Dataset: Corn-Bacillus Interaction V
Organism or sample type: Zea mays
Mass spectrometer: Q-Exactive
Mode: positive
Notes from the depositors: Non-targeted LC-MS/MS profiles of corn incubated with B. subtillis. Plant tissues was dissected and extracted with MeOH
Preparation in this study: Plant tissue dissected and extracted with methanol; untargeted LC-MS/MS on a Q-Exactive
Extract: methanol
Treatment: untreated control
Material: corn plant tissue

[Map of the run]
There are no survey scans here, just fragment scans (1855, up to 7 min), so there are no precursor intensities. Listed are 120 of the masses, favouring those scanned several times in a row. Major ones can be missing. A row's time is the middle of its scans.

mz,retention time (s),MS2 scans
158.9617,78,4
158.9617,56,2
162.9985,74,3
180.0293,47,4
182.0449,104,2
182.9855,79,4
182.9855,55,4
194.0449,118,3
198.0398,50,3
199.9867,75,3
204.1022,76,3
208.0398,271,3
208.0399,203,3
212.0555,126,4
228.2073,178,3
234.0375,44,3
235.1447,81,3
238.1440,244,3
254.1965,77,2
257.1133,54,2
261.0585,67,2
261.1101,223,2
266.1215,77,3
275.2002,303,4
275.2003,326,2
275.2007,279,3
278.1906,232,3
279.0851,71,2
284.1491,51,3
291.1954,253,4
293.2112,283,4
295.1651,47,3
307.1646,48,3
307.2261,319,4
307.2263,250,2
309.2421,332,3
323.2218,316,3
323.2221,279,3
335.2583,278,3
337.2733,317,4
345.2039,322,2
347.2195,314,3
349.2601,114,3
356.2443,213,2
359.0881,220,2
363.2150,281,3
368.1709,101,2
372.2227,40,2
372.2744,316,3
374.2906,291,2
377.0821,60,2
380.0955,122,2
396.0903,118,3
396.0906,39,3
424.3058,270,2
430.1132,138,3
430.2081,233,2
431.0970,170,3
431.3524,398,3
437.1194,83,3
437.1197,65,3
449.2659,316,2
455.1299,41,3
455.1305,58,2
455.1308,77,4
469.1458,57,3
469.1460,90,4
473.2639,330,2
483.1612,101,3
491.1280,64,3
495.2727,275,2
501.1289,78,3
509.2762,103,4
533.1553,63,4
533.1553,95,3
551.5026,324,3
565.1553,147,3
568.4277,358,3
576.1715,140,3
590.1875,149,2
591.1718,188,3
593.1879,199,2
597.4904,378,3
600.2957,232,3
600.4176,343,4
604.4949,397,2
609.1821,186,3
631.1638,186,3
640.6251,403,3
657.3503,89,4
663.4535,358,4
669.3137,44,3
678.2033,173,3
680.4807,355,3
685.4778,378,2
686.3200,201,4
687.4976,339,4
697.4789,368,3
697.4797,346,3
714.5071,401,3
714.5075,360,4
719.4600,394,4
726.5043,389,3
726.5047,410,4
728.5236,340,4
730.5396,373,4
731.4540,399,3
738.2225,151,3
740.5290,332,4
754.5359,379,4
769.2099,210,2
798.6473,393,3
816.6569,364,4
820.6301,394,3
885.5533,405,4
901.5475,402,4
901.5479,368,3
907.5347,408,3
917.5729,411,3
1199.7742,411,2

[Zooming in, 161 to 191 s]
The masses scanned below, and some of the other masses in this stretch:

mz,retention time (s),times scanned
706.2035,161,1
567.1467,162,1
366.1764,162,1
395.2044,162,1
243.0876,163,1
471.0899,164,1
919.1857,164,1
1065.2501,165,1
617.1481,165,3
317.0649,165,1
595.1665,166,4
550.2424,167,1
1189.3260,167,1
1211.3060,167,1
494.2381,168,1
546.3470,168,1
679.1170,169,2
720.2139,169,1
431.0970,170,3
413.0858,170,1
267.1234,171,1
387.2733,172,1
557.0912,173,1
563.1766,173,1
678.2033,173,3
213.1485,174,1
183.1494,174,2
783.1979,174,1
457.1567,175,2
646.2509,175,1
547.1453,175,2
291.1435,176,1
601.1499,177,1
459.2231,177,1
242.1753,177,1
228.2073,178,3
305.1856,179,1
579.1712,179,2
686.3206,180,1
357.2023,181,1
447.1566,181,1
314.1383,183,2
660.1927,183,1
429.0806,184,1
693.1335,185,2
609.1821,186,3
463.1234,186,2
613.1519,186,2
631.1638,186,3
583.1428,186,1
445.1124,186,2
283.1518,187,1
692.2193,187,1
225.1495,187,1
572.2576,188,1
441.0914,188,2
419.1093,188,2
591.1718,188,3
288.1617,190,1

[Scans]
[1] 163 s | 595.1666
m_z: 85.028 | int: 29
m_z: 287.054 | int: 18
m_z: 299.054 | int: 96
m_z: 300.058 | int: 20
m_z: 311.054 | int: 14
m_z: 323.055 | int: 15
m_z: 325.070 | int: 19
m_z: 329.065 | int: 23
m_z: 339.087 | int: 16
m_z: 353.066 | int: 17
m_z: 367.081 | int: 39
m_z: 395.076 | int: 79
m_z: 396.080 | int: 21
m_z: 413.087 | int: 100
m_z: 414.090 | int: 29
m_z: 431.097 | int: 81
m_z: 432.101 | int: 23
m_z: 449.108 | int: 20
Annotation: Ion formula C27H31O15+; adduct and structure open. (p = 1.00).
Assigned peaks:
- 449.108 C21H21O11+
- 431.097 C21H19O10+
- 413.087 C21H17O9+
- 367.081 C20H15O7+
- 353.066 C19H13O7+
- 339.087 C19H15O6+
- 329.065 C17H13O7+
- 325.070 C18H13O6+
- 323.055 C18H11O6+
- 311.054 C17H11O6+
- 299.054 C16H11O6+
- 287.054 C15H11O6+
- 85.028 C4H5O2+

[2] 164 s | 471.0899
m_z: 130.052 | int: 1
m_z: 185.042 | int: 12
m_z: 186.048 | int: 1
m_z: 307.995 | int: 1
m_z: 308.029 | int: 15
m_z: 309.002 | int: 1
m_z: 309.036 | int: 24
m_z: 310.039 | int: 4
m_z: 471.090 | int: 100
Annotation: Ion formula C21H20NaO11+; adduct and structure open. (p = 0.99).
Assigned peaks:
- 471.090 C21H20NaO11+ precursor
- 309.036 C15H10NaO6+
- 308.029 C15H9NaO6+•
- 185.042 C6H10NaO5+

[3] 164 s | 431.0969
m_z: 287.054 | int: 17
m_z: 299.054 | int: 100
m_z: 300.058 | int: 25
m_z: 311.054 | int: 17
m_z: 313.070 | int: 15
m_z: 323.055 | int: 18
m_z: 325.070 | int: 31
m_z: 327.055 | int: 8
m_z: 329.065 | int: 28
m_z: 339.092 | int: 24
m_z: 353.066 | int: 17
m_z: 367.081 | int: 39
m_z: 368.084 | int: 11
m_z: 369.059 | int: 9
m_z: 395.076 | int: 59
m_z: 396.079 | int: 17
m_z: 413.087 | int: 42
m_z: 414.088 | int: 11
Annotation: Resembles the [M+H-H2O]+ spectrum of a known compound (O=C1c2c(O)cc(O)cc2OC(c2ccc(O)c(OC3OC(CO)C(O)C(O)C3O)c2)C1O, m/z 449.1078); the precursor differs by -H2O. That gives C21H19O10+. The link is tentative.
Assigned peaks:
- 413.087 C21H17O9+ (H2O lost)
- 395.076 C21H15O8+ (2 H2O lost)
- 367.081 C20H15O7+ (CH2O2 + H2O lost)
- 353.066 C19H13O7+ (C2H6O3 lost)
- 329.065 C17H13O7+
- 325.070 C18H13O6+
- 313.070 C17H13O6+
- 311.054 C17H11O6+
- 299.054 C16H11O6+
- 287.054 C15H11O6+

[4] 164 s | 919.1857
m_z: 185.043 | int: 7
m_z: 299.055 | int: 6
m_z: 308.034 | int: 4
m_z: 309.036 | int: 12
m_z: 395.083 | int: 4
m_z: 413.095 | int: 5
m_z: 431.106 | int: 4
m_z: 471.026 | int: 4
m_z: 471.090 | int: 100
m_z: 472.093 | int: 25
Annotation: Ion formula C42H40NaO22+; adduct and structure open. (p = 0.98). Likely class: Flavonoids.
Assigned peaks:
- 471.090 C21H20NaO11+
- 309.036 C15H10NaO6+
- 299.055 C16H11O6+
- 185.043 C6H10NaO5+

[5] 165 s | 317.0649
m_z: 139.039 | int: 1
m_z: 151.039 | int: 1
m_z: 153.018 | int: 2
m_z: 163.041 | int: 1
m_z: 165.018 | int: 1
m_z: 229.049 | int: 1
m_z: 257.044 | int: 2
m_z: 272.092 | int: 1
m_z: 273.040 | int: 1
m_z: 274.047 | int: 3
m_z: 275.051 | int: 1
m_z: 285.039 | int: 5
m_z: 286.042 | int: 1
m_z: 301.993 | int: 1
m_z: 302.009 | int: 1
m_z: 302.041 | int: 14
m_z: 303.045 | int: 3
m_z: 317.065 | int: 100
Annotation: Neutral formula C16H12O7 ([M+H]+); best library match Tamarixetin, SMILES COc1ccc(-c2oc3cc(O)cc(O)c3c(=O)c2O)cc1O.
Assigned peaks:
- 317.065 C16H13O7+ precursor
- 302.041 C15H10O7+•
- 285.039 C15H9O6+ (CH4O lost)
- 274.047 C14H10O6+•
- 273.040 C14H9O6+ (C2H4O lost)
- 257.044 C14H9O5+ (C2H4O2 lost)
- 229.049 C13H9O4+ (C3H4O3 lost)
- 165.018 C8H5O4+
- 153.018 C7H5O4+
- 151.039 C8H7O3+
- 139.039 C7H7O3+

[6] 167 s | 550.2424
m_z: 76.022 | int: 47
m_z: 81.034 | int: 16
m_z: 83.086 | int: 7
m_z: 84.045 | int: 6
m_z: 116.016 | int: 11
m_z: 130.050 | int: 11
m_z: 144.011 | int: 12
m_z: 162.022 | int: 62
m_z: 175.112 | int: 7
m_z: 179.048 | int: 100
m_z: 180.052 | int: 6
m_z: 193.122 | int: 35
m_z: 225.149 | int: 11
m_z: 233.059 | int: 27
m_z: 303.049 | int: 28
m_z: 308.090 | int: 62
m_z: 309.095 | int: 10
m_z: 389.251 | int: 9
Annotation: Ion C23H40N3O10S+, likely [M+H]+ of C23H39N3O10S; structure open. (p = 0.94).
Assigned peaks:
- 308.090 C10H18N3O6S+
- 303.049 C7H15N2O9S+
- 225.149 C13H21O3+
- 193.122 C12H17O2+
- 175.112 C12H15O+
- 162.022 C5H8NO3S+
- 144.011 C5H6NO2S+
- 130.050 C5H8NO3+
- 116.016 C4H6NOS+
- 84.045 C4H6NO+
- 83.086 C6H11+
- 81.034 C5H5O+
- 76.022 C2H6NS+

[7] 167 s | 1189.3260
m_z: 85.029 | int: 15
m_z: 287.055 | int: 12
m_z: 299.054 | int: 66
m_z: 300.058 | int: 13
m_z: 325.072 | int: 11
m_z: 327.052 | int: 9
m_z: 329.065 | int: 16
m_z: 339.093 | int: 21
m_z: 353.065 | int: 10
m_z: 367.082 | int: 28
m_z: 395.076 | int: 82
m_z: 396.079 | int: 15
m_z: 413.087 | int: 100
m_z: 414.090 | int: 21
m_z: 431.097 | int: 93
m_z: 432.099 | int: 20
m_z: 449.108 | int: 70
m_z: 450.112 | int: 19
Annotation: Ion formula C54H61O30+; adduct and structure open. (p = 0.99). Likely class: Flavonoids.
Assigned peaks:
- 449.108 C21H21O11+
- 431.097 C21H19O10+
- 413.087 C21H17O9+
- 395.076 C21H15O8+
- 367.082 C20H15O7+
- 353.065 C19H13O7+
- 339.093 C12H19O11+
- 329.065 C17H13O7+
- 325.072 C18H13O6+
- 299.054 C16H11O6+
- 287.055 C15H11O6+
- 85.029 C4H5O2+

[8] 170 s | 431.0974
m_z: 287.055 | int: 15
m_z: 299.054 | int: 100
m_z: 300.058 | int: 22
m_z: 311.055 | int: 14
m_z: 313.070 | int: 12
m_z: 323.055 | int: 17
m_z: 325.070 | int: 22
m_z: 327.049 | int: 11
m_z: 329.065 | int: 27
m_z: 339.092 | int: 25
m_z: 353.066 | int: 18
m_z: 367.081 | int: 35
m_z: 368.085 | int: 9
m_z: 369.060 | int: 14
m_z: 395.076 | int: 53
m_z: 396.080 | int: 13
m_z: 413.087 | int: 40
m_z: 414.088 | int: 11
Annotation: Ion formula C21H19O10+; adduct and structure open. (p = 0.99).
Assigned peaks:
- 413.087 C21H17O9+ (H2O lost)
- 395.076 C21H15O8+ (2 H2O lost)
- 369.060 C19H13O8+ (C2H6O2 lost)
- 367.081 C20H15O7+ (CH2O2 + H2O lost)
- 353.066 C19H13O7+ (C2H6O3 lost)
- 329.065 C17H13O7+
- 327.049 C17H11O7+
- 325.070 C18H13O6+
- 323.055 C18H11O6+
- 313.070 C17H13O6+
- 311.055 C17H11O6+
- 299.054 C16H11O6+
- 287.055 C15H11O6+

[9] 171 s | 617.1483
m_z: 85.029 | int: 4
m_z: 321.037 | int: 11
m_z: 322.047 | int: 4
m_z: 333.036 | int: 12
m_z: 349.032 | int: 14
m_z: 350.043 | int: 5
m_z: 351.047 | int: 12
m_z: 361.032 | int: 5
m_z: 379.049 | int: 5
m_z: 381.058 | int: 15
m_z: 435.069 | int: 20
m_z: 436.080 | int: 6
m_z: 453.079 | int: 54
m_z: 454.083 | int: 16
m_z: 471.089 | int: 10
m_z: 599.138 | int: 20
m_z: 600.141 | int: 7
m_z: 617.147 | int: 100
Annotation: Likely 2''-O-rhamnosylisoorietin, CC1OC(OC2C(c3c(O)cc4oc(-c5ccc(O)c(O)c5)cc(=O)c4c3O)OC(CO)C(O)C2O)C(O)C(O)C1O or a close isomer (C27H30O15, [M+Na]+). (p = 0.85).
Assigned peaks:
- 617.147 C27H30NaO15+ precursor
- 599.138 C27H28NaO14+ (H2O lost)
- 471.089 C21H20NaO11+
- 453.079 C21H18NaO10+
- 435.069 C21H16NaO9+
- 381.058 C18H14NaO8+
- 379.049 C11H16NaO13+
- 361.032 C18H10NaO7+
- 351.047 C17H12NaO7+
- 349.032 C17H10NaO7+
- 333.036 C17H10NaO6+
- 321.037 C16H10NaO6+
- 85.029 C4H5O2+
Candidates for C27H30O15 [M+Na]+, with the chance of each:
- 2''-O-rhamnosylisoorietin, CC1OC(OC2C(c3c(O)cc4oc(-c5ccc(O)c(O)c5)cc(=O)c4c3O)OC(CO)C(O)C2O)C(O)C(O)C1O: 0.33
- Orientin 2''-O-rhamnoside, CC1OC(OC2C(c3c(O)cc(O)c4c(=O)cc(-c5ccc(O)c(O)c5)oc34)OC(CO)C(O)C2O)C(O)C(O)C1O: 0.04
- other: 0.63

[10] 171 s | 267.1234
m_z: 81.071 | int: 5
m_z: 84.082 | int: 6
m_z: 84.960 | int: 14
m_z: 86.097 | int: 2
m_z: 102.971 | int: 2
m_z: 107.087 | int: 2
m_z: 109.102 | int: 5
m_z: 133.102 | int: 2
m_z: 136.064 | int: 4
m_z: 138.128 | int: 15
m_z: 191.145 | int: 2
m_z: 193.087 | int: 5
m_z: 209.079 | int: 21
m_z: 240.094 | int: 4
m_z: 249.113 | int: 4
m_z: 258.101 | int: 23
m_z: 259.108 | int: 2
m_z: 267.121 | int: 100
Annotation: Neutral losses: H2O to 249.113. Small ions: 133.102 C10H13+, 86.097 C5H12N+. No formula scored well. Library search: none.

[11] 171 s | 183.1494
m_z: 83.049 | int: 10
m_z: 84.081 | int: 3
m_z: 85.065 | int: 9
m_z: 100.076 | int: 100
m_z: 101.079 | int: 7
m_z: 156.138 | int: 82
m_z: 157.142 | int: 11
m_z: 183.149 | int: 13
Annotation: Ion C10H19N2O+, likely [M+H]+ of C10H18N2O; structure open. (p = 0.99).
Assigned peaks:
- 183.149 C10H19N2O+ precursor
- 156.138 C9H18NO+ (HCN lost)
- 100.076 C5H10NO+ (C5H9N lost)
- 85.065 C5H9O+ (C5H10N2 lost)
- 83.049 C5H7O+

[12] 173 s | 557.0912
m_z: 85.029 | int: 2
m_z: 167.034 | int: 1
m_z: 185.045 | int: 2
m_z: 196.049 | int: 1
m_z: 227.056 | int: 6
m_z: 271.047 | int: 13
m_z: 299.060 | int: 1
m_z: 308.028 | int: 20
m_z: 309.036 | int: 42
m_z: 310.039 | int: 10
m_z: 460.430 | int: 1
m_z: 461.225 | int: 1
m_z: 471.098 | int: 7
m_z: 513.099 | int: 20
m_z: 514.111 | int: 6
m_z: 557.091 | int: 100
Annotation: Ion C24H22NaO14+, likely [M+Na]+ of C24H22O14; structure open. (p = 0.97).
Assigned peaks:
- 557.091 C24H22NaO14+ precursor
- 513.099 C23H22NaO12+ (CO2 lost)
- 309.036 C15H10NaO6+
- 308.028 C15H9NaO6+•
- 185.045 C8H9O5+
- 85.029 C4H5O2+
Candidates for C24H22O14 [M+Na]+, with the chance of each:
- UNII-Y21Y84KXUM, O=C(O)CC(=O)OCC1OC(Oc2c(-c3ccc(O)cc3)oc3cc(O)cc(O)c3c2=O)C(O)C(O)C1O: 0.49
- O=C(O)CC(=O)OC1C(O)C(CO)OC(Oc2c(-c3ccc(O)cc3)oc3cc(O)cc(O)c3c2=O)C1O: 0.13
- O=C(O)CC(=O)OC1C(CO)OC(Oc2c(-c3ccc(O)cc3)oc3cc(O)cc(O)c3c2=O)C(O)C1O: 0.11
- other: 0.27

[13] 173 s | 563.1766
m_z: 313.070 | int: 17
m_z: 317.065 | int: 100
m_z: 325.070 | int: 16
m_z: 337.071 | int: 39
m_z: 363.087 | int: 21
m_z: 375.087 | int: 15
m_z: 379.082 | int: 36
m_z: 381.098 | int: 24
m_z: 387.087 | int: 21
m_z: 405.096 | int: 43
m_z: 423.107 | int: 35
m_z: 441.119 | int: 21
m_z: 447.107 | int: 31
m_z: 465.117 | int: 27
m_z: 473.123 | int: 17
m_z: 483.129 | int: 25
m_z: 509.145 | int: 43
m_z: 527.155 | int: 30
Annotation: Ion C27H31O13+, likely [M+H]+ of C27H30O13; structure open. (p = 0.95).
Assigned peaks:
- 527.155 C27H27O11+ (2 H2O lost)
- 509.145 C27H25O10+ (3 H2O lost)
- 483.129 C25H23O10+
- 473.123 C27H21O8+
- 465.117 C25H21O9+
- 447.107 C25H19O8+
- 441.119 C23H21O9+
- 381.098 C21H17O7+
- 337.071 C19H13O6+
- 325.070 C18H13O6+
- 317.065 C16H13O7+
- 313.070 C17H13O6+

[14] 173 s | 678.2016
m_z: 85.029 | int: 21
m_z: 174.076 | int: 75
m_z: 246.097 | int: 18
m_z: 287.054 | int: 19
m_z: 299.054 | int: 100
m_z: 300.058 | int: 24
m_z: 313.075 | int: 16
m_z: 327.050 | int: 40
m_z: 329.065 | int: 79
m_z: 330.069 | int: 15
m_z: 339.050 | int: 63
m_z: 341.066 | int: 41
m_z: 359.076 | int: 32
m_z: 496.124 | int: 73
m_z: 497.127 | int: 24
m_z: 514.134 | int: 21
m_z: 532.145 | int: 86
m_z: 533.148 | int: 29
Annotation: Ion C31H36NO16+, likely [M+H]+ of C31H35NO16; structure open. (p = 0.92).
Assigned peaks:
- 532.145 C25H26NO12+
- 514.134 C25H24NO11+
- 496.124 C25H22NO10+
- 359.076 C18H15O8+
- 341.066 C18H13O7+
- 339.050 C18H11O7+
- 329.065 C17H13O7+
- 327.050 C17H11O7+
- 313.075 C20H11NO3+•
- 299.054 C16H11O6+
- 287.054 C15H11O6+
- 246.097 C10H16NO6+
- 174.076 C7H12NO4+
- 85.029 C4H5O2+

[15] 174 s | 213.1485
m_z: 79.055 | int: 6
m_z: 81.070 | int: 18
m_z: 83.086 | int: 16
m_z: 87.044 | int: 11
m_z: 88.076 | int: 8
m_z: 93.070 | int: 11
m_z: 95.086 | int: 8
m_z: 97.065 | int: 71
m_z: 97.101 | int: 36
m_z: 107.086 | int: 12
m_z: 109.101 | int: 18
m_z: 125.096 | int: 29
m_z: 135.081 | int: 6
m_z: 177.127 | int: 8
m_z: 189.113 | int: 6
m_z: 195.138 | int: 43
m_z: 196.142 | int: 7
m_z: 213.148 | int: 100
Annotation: Ion formula C12H21O3+; adduct and structure open. (p = 1.00).
Assigned peaks:
- 213.148 C12H21O3+ precursor
- 195.138 C12H19O2+ (H2O lost)
- 177.127 C12H17O+ (2 H2O lost)
- 135.081 C9H11O+
- 125.096 C8H13O+ (C4H8O2 lost)
- 109.101 C8H13+
- 107.086 C8H11+
- 97.101 C7H13+
- 97.065 C6H9O+
- 95.086 C7H11+
- 93.070 C7H9+
- 87.044 C4H7O2+
- 83.086 C6H11+
- 81.070 C6H9+
- 79.055 C6H7+

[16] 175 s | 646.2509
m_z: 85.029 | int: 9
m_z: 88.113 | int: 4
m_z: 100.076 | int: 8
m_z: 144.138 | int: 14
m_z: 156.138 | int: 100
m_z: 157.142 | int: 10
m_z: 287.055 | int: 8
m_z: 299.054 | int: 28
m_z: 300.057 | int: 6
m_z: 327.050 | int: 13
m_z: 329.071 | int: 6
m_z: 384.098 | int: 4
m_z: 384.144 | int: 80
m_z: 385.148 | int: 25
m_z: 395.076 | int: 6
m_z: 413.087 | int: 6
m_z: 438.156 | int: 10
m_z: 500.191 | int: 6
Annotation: Small ions: 156.138 C9H18NO+, 144.138 C8H18NO+, 100.076 C5H10NO+, 85.029 C4H5O2+. Ranked ion formulas (unconfirmed): C32H40NO13+ 0.22. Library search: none.

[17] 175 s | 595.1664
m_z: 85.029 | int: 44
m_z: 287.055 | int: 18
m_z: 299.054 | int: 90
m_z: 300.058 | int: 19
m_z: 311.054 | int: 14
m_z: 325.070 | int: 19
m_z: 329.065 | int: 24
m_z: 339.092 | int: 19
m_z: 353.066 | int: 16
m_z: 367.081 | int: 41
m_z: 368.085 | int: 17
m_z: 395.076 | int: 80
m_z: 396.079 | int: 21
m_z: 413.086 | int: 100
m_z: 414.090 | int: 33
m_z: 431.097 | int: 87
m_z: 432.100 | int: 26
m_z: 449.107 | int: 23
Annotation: Elutes with scan 9, and together they fit one molecule, C27H30O15, as [M+Na]+ there and [M+H]+ here. The ion is then C27H31O15+.
Assigned peaks:
- 449.107 C21H21O11+
- 431.097 C21H19O10+
- 413.086 C21H17O9+
- 367.081 C20H15O7+
- 353.066 C19H13O7+
- 339.092 C12H19O11+
- 329.065 C17H13O7+
- 325.070 C18H13O6+
- 311.054 C17H11O6+
- 299.054 C16H11O6+
- 287.055 C15H11O6+
- 85.029 C4H5O2+

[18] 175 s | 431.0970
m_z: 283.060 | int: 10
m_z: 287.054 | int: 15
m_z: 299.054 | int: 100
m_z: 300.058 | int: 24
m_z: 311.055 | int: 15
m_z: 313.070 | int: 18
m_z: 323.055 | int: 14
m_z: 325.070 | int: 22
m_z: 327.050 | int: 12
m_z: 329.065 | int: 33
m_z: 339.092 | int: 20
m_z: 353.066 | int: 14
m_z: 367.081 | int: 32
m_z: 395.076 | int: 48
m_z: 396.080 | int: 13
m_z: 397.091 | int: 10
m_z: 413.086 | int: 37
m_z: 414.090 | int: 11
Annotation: Ion formula C21H19O10+; adduct and structure open. (p = 0.99).
Assigned peaks:
- 413.086 C21H17O9+ (H2O lost)
- 395.076 C21H15O8+ (2 H2O lost)
- 367.081 C20H15O7+ (CH2O2 + H2O lost)
- 353.066 C19H13O7+ (C2H6O3 lost)
- 329.065 C17H13O7+
- 327.050 C17H11O7+
- 325.070 C18H13O6+
- 323.055 C18H11O6+
- 313.070 C17H13O6+
- 311.055 C17H11O6+
- 299.054 C16H11O6+
- 287.054 C15H11O6+
- 283.060 C16H11O5+

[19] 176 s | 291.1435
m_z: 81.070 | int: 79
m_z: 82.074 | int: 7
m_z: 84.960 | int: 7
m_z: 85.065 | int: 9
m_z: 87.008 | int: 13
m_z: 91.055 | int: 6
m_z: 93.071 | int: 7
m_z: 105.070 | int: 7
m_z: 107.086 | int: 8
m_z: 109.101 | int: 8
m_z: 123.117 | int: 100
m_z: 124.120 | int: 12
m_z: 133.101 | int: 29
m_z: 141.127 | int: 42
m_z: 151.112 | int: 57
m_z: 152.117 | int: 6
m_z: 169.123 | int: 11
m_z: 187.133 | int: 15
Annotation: Ion C13H23O7+, likely [M+H]+ of C13H22O7; structure open. (p = 0.99).
Assigned peaks:
- 187.133 C10H19O3+
- 169.123 C10H17O2+
- 151.112 C10H15O+
- 141.127 C9H17O+
- 133.101 C10H13+
- 123.117 C9H15+
- 109.101 C8H13+
- 107.086 C8H11+
- 105.070 C8H9+
- 93.071 C7H9+
- 91.055 C7H7+
- 87.008 C3H3O3+
- 85.065 C5H9O+
- 81.070 C6H9+

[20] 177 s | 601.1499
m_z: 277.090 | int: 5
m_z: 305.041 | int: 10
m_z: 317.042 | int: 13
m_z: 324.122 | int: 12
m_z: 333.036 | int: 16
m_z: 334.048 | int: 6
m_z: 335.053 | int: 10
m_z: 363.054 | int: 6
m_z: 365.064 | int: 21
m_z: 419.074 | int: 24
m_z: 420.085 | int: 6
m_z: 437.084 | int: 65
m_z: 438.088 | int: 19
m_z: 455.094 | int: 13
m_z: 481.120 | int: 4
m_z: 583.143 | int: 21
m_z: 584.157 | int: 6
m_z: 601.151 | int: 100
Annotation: [M+Na]+ of C27H30O14. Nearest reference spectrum isovitexin 2''-O-rhamnoside, CC1OC(OC2C(c3c(O)cc4oc(-c5ccc(O)cc5)cc(=O)c4c3O)OC(CO)C(O)C2O)C(O)C(O)C1O; the fit is partial, so an isomer is as likely.
Assigned peaks:
- 601.151 C27H30NaO14+ precursor
- 583.143 C27H28NaO13+ (H2O lost)
- 455.094 C21H20NaO10+
- 437.084 C21H18NaO9+
- 419.074 C21H16NaO8+
- 365.064 C18H14NaO7+
- 335.053 C17H12NaO6+
- 305.041 C16H10NaO5+

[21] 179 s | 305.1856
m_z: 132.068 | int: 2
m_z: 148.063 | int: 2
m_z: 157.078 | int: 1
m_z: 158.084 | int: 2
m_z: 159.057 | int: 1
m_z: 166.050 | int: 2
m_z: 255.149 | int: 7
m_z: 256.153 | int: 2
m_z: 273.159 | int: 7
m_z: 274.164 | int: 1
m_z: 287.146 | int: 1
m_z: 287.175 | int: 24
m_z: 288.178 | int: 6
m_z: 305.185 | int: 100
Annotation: Ion formula probably C17H25N2O3+. (p = 0.64).
Assigned peaks:
- 305.185 C17H25N2O3+ precursor
- 287.175 C17H23N2O2+ (H2O lost)
- 273.159 C16H21N2O2+ (CH4O lost)
- 255.149 C16H19N2O+
- 166.050 C8H8NO3+

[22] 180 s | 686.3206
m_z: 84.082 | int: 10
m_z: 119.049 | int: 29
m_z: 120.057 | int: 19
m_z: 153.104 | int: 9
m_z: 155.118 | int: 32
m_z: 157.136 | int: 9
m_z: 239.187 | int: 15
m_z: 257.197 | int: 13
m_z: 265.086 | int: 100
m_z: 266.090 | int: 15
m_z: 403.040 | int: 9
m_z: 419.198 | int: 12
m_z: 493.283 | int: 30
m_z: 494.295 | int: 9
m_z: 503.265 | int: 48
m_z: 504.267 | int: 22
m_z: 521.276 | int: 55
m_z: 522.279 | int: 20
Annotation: Best formula C35H40FN9O5 as [M+H]+; not identified further.
Assigned peaks:
- 265.086 C17H13O3+
- 257.197 C12H25N4O2+
- 155.118 C8H15N2O+
- 153.104 C5H14FN2O2+
- 120.057 C3H7FN3O+
- 119.049 C8H7O+
- 84.082 C5H10N+

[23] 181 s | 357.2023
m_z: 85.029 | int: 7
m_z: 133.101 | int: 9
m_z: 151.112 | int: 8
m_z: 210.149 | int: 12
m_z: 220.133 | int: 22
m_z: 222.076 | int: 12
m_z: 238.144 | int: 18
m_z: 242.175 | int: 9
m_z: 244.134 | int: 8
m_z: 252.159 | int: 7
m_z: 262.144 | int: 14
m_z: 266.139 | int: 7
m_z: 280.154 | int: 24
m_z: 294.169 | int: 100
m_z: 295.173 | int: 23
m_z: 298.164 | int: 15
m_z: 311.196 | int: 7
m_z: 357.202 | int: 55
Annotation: Ion formula probably C17H29N2O6+. (p = 0.63).
Assigned peaks:
- 357.202 C17H29N2O6+ precursor
- 311.196 C16H27N2O4+ (CH2O2 lost)
- 298.164 C15H24NO5+ (C2H5NO lost)
- 294.169 C16H24NO4+ (CH5NO2 lost)
- 280.154 C15H22NO4+ (C2H7NO2 lost)
- 266.139 C14H20NO4+ (C3H9NO2 lost)
- 262.144 C15H20NO3+
- 252.159 C14H22NO3+
- 244.134 C15H18NO2+
- 242.175 C13H24NO3+
- 238.144 C13H20NO3+
- 220.133 C13H18NO2+
- 210.149 C12H20NO2+
- 151.112 C10H15O+
- 133.101 C10H13+
- 85.029 C4H5O2+

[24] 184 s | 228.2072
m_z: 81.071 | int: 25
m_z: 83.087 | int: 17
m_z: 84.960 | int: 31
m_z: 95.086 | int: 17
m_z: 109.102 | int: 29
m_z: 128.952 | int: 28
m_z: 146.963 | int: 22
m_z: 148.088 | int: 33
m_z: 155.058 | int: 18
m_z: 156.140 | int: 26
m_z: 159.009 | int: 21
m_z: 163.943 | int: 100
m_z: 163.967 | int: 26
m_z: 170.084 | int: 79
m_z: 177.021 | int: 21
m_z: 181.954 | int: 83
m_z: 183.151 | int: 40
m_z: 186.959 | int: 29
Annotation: Ion formula probably C12H26N3O+. This scan alone may not settle the call.

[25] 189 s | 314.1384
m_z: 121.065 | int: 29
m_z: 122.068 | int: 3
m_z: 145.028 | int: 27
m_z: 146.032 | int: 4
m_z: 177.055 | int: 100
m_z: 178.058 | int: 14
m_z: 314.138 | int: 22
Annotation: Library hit: feruloyltyramine; C18H19NO4; [M+H]+; COc1cc(C=CC(=O)NCCc2ccc(O)cc2)ccc1O. Regioisomers cannot be ruled out by MS2.
Assigned peaks:
- 314.138 C18H20NO4+ precursor
- 177.055 C10H9O3+ feruloyl acylium
- 145.028 C9H5O2+
- 121.065 C8H9O+

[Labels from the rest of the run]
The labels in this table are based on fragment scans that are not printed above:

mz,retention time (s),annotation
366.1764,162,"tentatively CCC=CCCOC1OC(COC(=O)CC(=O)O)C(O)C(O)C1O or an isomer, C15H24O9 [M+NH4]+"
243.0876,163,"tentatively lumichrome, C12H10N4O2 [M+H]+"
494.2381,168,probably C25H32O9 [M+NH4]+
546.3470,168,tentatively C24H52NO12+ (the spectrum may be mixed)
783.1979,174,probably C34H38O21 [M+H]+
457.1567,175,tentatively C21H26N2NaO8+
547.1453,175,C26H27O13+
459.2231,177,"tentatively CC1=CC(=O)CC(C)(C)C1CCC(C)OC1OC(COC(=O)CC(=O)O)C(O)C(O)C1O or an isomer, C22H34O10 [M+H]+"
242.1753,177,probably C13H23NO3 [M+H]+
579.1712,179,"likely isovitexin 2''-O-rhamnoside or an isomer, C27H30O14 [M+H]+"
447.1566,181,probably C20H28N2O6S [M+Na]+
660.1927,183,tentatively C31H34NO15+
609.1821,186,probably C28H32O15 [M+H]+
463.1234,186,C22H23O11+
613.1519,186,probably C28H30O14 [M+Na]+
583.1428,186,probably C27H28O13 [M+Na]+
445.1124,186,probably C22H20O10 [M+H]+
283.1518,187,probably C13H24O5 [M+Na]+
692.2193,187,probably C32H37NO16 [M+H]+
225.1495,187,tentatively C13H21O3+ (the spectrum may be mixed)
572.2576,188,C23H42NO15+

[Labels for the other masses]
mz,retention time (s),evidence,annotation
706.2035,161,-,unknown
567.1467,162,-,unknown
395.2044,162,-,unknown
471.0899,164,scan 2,C21H20NaO11+
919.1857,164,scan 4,C42H40NaO22+
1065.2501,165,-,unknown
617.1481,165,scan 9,"likely 2''-O-rhamnosylisoorietin or an isomer, C27H30O15 [M+Na]+"
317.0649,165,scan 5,"putatively Tamarixetin, C16H12O7 [M+H]+"
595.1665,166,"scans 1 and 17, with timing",probably [M+H]+ of the molecule that gives 617.1481 (likely 2''-O-rhamnosylisoorietin or an isomer)
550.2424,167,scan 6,probably C23H39N3O10S [M+H]+
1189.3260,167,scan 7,C54H61O30+
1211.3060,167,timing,probably [2M+Na]+ of the molecule that gives 617.1481 (likely 2''-O-rhamnosylisoorietin or an isomer)
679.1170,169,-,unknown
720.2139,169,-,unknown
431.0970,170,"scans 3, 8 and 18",C21H19O10+
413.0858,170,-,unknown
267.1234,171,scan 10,unknown
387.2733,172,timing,probably [2M+Na]+ of the molecule that gives 183.1494 (C10H18N2O)
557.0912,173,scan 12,probably C24H22O14 [M+Na]+
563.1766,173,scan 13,probably C27H30O13 [M+H]+
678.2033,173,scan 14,probably C31H35NO16 [M+H]+
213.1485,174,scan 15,C12H21O3+
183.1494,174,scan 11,probably C10H18N2O [M+H]+
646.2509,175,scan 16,unknown
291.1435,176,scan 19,probably C13H22O7 [M+H]+
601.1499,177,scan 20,"tentatively isovitexin 2''-O-rhamnoside or an isomer, C27H30O14 [M+Na]+"
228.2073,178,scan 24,tentatively C12H26N3O+
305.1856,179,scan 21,tentatively C17H25N2O3+
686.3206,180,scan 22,probably C35H40FN9O5 [M+H]+
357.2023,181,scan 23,tentatively C17H29N2O6+
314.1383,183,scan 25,"putatively feruloyltyramine, C18H19NO4 [M+H]+"
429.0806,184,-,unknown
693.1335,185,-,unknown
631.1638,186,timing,probably [M+Na]+ of the molecule that gives 609.1821 (C28H32O15)
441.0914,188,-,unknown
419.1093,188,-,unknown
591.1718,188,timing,probably [M+H-H2O]+ of the molecule that gives 609.1821 (C28H32O15)
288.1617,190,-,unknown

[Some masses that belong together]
- At 165 s, 3 masses probably come from one molecule, likely 2''-O-rhamnosylisoorietin or an isomer (C27H30O15): 617.1481 [M+Na]+, 595.1665 [M+H]+ and 1211.3060 [2M+Na]+.
- At 174 s, 2 masses probably come from one molecule, C10H18N2O: 183.1494 [M+H]+ and 387.2733 [2M+Na]+.
- At 186 s, 3 masses probably come from one molecule, C28H32O15: 609.1821 [M+H]+, 631.1638 [M+Na]+ and 591.1718 [M+H-H2O]+.